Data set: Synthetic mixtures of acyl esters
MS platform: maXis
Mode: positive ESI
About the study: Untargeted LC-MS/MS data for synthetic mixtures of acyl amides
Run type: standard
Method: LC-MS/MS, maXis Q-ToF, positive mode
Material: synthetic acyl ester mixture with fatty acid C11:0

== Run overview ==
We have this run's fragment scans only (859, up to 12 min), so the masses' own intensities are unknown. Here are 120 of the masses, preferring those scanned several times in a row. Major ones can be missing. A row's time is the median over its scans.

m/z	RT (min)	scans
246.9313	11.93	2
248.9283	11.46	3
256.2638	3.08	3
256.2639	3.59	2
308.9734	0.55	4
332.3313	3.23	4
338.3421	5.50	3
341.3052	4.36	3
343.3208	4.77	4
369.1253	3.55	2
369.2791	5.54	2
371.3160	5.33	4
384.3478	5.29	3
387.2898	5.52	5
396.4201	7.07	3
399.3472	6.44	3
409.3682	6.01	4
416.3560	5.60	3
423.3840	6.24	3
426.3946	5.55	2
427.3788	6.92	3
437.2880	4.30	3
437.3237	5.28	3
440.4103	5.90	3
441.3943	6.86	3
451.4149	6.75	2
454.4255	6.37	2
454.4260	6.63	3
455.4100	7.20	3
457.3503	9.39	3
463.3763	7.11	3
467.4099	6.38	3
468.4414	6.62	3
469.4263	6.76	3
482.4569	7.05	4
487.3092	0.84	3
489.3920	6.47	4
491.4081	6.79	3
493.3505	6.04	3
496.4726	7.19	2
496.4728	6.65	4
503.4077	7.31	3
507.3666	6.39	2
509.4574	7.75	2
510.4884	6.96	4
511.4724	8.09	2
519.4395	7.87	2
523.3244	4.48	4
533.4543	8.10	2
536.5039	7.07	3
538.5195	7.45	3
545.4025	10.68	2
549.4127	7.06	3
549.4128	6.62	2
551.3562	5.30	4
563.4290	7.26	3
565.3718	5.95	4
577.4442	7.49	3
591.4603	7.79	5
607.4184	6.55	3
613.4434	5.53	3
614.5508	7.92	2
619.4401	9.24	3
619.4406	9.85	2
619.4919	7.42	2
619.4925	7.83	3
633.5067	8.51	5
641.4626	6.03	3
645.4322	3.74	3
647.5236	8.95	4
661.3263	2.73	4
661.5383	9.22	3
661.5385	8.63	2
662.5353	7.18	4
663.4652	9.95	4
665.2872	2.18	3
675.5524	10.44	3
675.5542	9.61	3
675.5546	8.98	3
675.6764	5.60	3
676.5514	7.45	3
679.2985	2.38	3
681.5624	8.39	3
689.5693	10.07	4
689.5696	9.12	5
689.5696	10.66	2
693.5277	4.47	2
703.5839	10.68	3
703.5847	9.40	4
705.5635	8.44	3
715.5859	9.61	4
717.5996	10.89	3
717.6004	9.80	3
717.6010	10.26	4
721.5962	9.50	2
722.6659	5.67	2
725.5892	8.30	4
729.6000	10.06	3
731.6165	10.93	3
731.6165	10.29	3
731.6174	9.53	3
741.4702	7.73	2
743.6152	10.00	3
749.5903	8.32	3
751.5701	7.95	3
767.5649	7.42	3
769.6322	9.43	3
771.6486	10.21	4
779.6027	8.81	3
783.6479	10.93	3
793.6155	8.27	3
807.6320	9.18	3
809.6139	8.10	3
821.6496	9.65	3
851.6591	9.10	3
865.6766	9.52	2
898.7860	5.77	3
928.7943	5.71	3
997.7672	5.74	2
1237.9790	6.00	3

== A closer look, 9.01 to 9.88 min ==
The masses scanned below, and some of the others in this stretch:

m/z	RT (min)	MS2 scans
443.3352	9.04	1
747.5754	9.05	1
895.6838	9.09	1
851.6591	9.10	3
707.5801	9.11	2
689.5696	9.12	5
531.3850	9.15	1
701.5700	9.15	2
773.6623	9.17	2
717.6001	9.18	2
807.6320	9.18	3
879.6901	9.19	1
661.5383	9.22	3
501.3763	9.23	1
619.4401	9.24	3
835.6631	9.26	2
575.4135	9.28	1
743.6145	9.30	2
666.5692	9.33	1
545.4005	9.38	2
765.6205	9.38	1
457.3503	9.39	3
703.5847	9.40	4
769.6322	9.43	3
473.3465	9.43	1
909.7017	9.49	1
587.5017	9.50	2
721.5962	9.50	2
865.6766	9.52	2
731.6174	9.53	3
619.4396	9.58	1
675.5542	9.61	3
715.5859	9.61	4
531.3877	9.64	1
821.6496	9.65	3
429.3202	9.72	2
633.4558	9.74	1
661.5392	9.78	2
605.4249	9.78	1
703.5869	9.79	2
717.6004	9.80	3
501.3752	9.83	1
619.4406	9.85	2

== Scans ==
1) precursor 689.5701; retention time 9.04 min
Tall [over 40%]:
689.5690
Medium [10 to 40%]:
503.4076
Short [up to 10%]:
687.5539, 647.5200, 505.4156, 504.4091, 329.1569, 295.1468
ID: Likely formula C41H78O6 ([M+Na]+, ion C41H78NaO6+). Estimated probability 0.95. Likely class: Glycerolipids.
Peak assignments:
503.4076 C30H56NaO4+
647.5200 C38H72NaO6+
689.5690 C41H78NaO6+ (precursor)

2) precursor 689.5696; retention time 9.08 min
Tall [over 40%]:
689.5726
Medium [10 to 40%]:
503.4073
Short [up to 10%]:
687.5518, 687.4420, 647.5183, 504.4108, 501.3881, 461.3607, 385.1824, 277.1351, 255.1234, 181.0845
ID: Likely formula C41H78O6 ([M+Na]+, ion C41H78NaO6+). This ion alone may not settle the call. Estimated probability 0.71.
Peak assignments:
181.0845 C8H14NaO3+
255.1234 C13H19O5+
461.3607 C27H50NaO4+
503.4073 C30H56NaO4+
689.5726 C41H78NaO6+ (precursor)

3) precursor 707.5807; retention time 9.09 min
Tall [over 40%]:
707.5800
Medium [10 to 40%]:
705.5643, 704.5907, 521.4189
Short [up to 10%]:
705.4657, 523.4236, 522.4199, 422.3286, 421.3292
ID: Best ion formula, uncertain: C41H80NaO7+. This ion alone may not settle the call. Estimated probability 0.71.
Peak assignments:
421.3292 C24H46NaO4+
521.4189 C30H58NaO5+
707.5800 C41H80NaO7+ (precursor)

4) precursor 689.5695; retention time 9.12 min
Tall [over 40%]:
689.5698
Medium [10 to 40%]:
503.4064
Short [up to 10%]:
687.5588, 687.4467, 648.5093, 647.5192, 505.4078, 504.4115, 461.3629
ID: Best ion formula, uncertain: C41H78NaO6+. This ion alone may not settle the call. Estimated probability 0.76.
Peak assignments:
503.4064 C30H56NaO4+
689.5698 C41H78NaO6+ (precursor)

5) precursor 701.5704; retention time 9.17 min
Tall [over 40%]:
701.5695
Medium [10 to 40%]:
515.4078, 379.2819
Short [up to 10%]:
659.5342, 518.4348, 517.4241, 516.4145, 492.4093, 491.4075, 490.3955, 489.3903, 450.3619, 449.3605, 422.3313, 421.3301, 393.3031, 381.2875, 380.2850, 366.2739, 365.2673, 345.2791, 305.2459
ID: Best ion formula, uncertain: C42H78NaO6+.
Peak assignments:
305.2459 C18H34NaO2+
345.2791 C23H37O2+
379.2819 C21H40NaO4+
449.3605 C26H50NaO4+
489.3903 C29H54NaO4+
491.4075 C29H56NaO4+
515.4078 C31H56NaO4+
701.5695 C42H78NaO6+ (precursor)

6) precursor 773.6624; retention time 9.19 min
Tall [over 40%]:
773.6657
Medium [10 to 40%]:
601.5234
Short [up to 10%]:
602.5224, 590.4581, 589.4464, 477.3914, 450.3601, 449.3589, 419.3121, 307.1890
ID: Best ion formula, uncertain: C47H90NaO6+. This scan alone may not settle the call. Estimated probability 0.69.
Peak assignments:
307.1890 C16H28NaO4+
419.3121 C24H44NaO4+
449.3589 C26H50NaO4+
477.3914 C28H54NaO4+
589.4464 C34H62NaO6+
773.6657 C47H90NaO6+ (precursor)

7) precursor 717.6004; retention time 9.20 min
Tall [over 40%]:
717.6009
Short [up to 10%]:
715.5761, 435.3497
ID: Best ion formula, uncertain: C43H82NaO6+. This scan alone may not settle the call.

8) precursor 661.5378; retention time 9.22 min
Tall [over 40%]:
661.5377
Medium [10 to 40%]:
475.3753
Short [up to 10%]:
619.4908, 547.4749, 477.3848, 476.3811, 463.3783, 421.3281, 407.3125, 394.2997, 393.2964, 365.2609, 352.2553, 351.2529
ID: Likely formula C39H74O6 ([M+Na]+, ion C39H74NaO6+). Estimated probability 0.70.
Ranked candidates for C39H74O6 [M+Na]+:
2,2-bis(undecanoyloxymethyl)butyl undecanoate, CCCCCCCCCCC(=O)OCC(CC)(COC(=O)CCCCCCCCCC)COC(=O)CCCCCCCCCC, p=7%
not listed, p=93%
Peak assignments:
351.2529 C21H35O4+
393.2964 C22H42NaO4+
407.3125 C23H44NaO4+
421.3281 C24H46NaO4+
463.3783 C29H51O4+
475.3753 C28H52NaO4+
619.4908 C36H68NaO6+
661.5377 C39H74NaO6+ (precursor)

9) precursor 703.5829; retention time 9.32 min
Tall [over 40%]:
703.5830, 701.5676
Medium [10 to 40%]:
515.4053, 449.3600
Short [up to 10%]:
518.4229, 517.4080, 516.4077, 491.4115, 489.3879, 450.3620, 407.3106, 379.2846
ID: Best ion formula, uncertain: C42H80NaO6+. This scan alone may not settle the call.

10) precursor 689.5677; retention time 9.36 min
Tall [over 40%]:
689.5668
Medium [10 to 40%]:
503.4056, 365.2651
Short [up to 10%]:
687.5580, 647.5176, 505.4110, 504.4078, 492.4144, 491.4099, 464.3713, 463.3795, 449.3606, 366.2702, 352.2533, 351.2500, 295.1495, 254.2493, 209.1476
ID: Best ion formula, uncertain: C41H78NaO6+.
Peak assignments:
351.2500 C19H36NaO4+
365.2651 C20H38NaO4+
449.3606 C26H50NaO4+
463.3795 C29H51O4+
491.4099 C31H55O4+
503.4056 C30H56NaO4+
689.5668 C41H78NaO6+ (precursor)

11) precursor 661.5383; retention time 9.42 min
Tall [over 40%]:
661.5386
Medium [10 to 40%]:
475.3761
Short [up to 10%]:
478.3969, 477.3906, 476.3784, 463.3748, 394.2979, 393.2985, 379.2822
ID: Best ion formula, uncertain: C39H74NaO6+. Estimated probability 0.70.
Ranked candidates for C39H74O6 [M+Na]+:
2,2-bis(undecanoyloxymethyl)butyl undecanoate, CCCCCCCCCCC(=O)OCC(CC)(COC(=O)CCCCCCCCCC)COC(=O)CCCCCCCCCC, p=7%
not listed, p=93%
Peak assignments:
379.2822 C21H40NaO4+
463.3748 C27H52NaO4+
475.3761 C28H52NaO4+
477.3906 C28H54NaO4+
661.5386 C39H74NaO6+ (precursor)

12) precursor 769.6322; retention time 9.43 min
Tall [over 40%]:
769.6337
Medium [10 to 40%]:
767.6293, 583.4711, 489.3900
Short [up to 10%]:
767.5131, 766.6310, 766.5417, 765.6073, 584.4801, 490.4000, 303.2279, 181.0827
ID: Likely formula C47H86O6 ([M+Na]+, ion C47H86NaO6+). Estimated probability 0.95. Likely class: Glycerolipids.
Peak assignments:
181.0827 C8H14NaO3+
489.3900 C29H54NaO4+
583.4711 C36H64NaO4+

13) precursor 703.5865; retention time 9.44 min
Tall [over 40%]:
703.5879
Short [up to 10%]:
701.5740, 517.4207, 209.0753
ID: Best ion formula, uncertain: C42H80NaO6+. This scan alone may not settle the call.

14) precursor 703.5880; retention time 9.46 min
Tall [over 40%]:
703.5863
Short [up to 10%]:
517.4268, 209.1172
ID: Best ion formula, uncertain: C42H80NaO6+. This scan alone may not settle the call.

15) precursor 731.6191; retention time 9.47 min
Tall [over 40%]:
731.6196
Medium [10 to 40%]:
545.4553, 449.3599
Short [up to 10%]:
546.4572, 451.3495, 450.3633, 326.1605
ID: Best ion formula, uncertain: C44H84NaO6+.
Peak assignments:
449.3599 C26H50NaO4+
545.4553 C33H62NaO4+
731.6196 C44H84NaO6+ (precursor)

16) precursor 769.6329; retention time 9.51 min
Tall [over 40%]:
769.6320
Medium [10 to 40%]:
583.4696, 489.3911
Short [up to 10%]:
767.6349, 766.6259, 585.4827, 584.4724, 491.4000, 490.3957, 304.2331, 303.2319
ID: Likely formula C47H86O6 ([M+Na]+, ion C47H86NaO6+). Estimated probability 0.95. Likely class: Glycerolipids.
Peak assignments:
303.2319 C20H31O2+
489.3911 C29H54NaO4+
583.4696 C36H64NaO4+
769.6320 C47H86NaO6+ (precursor)

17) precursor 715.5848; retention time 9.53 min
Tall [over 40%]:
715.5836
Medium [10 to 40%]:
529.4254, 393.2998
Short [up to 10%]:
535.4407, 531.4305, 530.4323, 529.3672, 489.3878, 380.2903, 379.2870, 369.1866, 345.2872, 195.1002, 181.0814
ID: Best ion formula, uncertain: C43H80NaO6+. This scan alone may not settle the call.

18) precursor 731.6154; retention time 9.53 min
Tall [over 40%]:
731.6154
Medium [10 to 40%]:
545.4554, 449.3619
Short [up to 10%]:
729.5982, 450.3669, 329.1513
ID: Best ion formula, uncertain: C44H84NaO6+.
Peak assignments:
545.4554 C33H62NaO4+
731.6154 C44H84NaO6+ (precursor)

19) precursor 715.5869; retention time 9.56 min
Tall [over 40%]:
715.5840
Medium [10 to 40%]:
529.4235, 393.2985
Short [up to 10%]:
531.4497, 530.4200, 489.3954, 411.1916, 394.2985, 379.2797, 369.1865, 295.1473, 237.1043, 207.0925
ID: Best ion formula, uncertain: C43H80NaO6+.
Peak assignments:
489.3954 C31H53O4+
529.4235 C32H58NaO4+
715.5840 C43H80NaO6+ (precursor)

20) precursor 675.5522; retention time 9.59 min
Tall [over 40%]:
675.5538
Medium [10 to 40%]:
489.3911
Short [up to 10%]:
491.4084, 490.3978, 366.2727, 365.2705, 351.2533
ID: Likely formula C40H76O6 ([M+Na]+, ion C40H76NaO6+). Estimated probability 0.91. Likely class: Glycerolipids.
Peak assignments:
351.2533 C21H35O4+
489.3911 C29H54NaO4+
675.5538 C40H76NaO6+ (precursor)

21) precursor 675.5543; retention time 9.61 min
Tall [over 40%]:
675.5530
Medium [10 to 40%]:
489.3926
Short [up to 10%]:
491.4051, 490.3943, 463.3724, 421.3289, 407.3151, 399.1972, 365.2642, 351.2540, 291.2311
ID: Likely formula C40H76O6 ([M+Na]+, ion C40H76NaO6+). Estimated probability 0.91. Likely class: Glycerolipids.
Peak assignments:
291.2311 C19H31O2+
351.2540 C21H35O4+
407.3151 C25H43O4+
421.3289 C24H46NaO4+
489.3926 C29H54NaO4+
675.5530 C40H76NaO6+ (precursor)

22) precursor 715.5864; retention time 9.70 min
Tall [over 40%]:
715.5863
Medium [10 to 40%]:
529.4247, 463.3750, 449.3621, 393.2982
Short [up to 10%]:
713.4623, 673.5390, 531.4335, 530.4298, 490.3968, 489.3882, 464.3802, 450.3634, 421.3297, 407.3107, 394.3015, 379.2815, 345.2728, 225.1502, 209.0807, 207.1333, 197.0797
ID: Best ion formula, uncertain: C43H80NaO6+.
Peak assignments:
209.0807 C11H13O4+
379.2815 C21H40NaO4+
393.2982 C22H42NaO4+
463.3750 C27H52NaO4+
529.4247 C32H58NaO4+
673.5390 C40H74NaO6+
715.5863 C43H80NaO6+ (precursor)

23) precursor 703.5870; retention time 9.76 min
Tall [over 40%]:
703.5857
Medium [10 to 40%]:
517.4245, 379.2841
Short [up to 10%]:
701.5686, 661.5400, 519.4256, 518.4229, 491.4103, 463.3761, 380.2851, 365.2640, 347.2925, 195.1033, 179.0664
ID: Likely formula C42H80O6 ([M+Na]+, ion C42H80NaO6+). This scan alone may not settle the call. Estimated probability 0.73.
Ranked candidates for C42H80O6 [M+Na]+:
2,2-bis(dodecanoyloxymethyl)butyl dodecanoate, CCCCCCCCCCCC(=O)OCC(CC)(COC(=O)CCCCCCCCCCC)COC(=O)CCCCCCCCCCC, p=14%
not listed, p=86%
Peak assignments:
347.2925 C21H40NaO2+
379.2841 C23H39O4+
463.3761 C27H52NaO4+
491.4103 C31H55O4+
517.4245 C31H58NaO4+
661.5400 C39H74NaO6+
703.5857 C42H80NaO6+ (precursor)

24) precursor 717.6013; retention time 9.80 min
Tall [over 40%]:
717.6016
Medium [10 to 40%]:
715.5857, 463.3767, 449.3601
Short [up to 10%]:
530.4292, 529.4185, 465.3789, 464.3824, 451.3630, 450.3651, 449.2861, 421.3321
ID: Likely formula C43H82O6 ([M+Na]+, ion C43H82NaO6+). Estimated probability 0.83. Likely class: Glycerolipids. This scan alone may not settle the call.
Peak assignments:
421.3321 C26H45O4+
449.3601 C26H50NaO4+
717.6016 C43H82NaO6+ (precursor)

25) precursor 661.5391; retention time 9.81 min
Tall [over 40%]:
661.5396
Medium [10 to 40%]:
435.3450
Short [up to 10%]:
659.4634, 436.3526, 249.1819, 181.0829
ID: Best ion formula, uncertain: C39H74NaO6+. Estimated probability 0.55.
Peak assignments:
181.0829 C8H14NaO3+
249.1819 C14H26NaO2+
435.3450 C25H48NaO4+
661.5396 C39H74NaO6+ (precursor)

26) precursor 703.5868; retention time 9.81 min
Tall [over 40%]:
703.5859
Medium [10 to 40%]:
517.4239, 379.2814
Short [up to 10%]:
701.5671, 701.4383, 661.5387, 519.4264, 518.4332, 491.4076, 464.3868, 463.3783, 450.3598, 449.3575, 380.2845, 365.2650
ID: Likely formula C42H80O6 ([M+Na]+, ion C42H80NaO6+). This scan alone may not settle the call. Estimated probability 0.85.
Ranked candidates for C42H80O6 [M+Na]+:
2,2-bis(dodecanoyloxymethyl)butyl dodecanoate, CCCCCCCCCCCC(=O)OCC(CC)(COC(=O)CCCCCCCCCCC)COC(=O)CCCCCCCCCCC, p=16%
not listed, p=84%
Peak assignments:
365.2650 C20H38NaO4+
379.2814 C21H40NaO4+
463.3783 C29H51O4+
491.4076 C29H56NaO4+
517.4239 C31H58NaO4+
661.5387 C39H74NaO6+
703.5859 C42H80NaO6+ (precursor)

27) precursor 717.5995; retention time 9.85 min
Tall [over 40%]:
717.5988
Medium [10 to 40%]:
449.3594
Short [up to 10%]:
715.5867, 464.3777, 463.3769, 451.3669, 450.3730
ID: Best ion formula, uncertain: C43H82NaO6+. This scan alone may not settle the call. Estimated probability 0.54.
Peak assignments:
449.3594 C26H50NaO4+
717.5988 C43H82NaO6+ (precursor)

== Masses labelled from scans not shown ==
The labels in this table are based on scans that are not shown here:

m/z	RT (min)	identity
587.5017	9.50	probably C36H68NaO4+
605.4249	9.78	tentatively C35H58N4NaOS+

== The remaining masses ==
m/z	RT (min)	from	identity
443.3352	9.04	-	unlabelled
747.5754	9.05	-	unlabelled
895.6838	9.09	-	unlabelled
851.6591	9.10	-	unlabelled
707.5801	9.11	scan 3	tentatively C41H80NaO7+
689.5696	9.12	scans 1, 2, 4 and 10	probably C41H78O6 [M+Na]+
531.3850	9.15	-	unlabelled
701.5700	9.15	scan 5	tentatively C42H78NaO6+
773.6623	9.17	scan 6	tentatively C47H90NaO6+
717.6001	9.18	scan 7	tentatively C43H82NaO6+
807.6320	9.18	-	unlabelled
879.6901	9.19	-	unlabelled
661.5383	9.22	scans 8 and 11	probably C39H74O6 [M+Na]+
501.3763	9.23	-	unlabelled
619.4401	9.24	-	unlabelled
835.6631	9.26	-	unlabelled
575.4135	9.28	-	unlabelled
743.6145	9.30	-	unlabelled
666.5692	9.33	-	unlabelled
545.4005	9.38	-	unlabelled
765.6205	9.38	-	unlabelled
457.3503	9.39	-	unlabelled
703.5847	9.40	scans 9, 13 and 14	tentatively C42H80NaO6+
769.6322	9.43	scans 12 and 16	probably C47H86O6 [M+Na]+
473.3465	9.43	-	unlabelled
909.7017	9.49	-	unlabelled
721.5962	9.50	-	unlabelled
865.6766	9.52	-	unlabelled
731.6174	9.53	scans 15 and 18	tentatively C44H84NaO6+
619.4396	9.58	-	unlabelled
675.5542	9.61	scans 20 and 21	probably C40H76O6 [M+Na]+
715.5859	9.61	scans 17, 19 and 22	tentatively C43H80NaO6+
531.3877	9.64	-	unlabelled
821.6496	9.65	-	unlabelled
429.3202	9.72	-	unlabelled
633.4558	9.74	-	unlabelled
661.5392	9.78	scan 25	tentatively C39H74NaO6+
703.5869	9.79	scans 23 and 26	probably C42H80O6 [M+Na]+
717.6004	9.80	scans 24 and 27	probably C43H82O6 [M+Na]+
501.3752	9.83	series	likely a PEG-type polymer or detergent, one of a series 44.026 Da apart in neutral mass
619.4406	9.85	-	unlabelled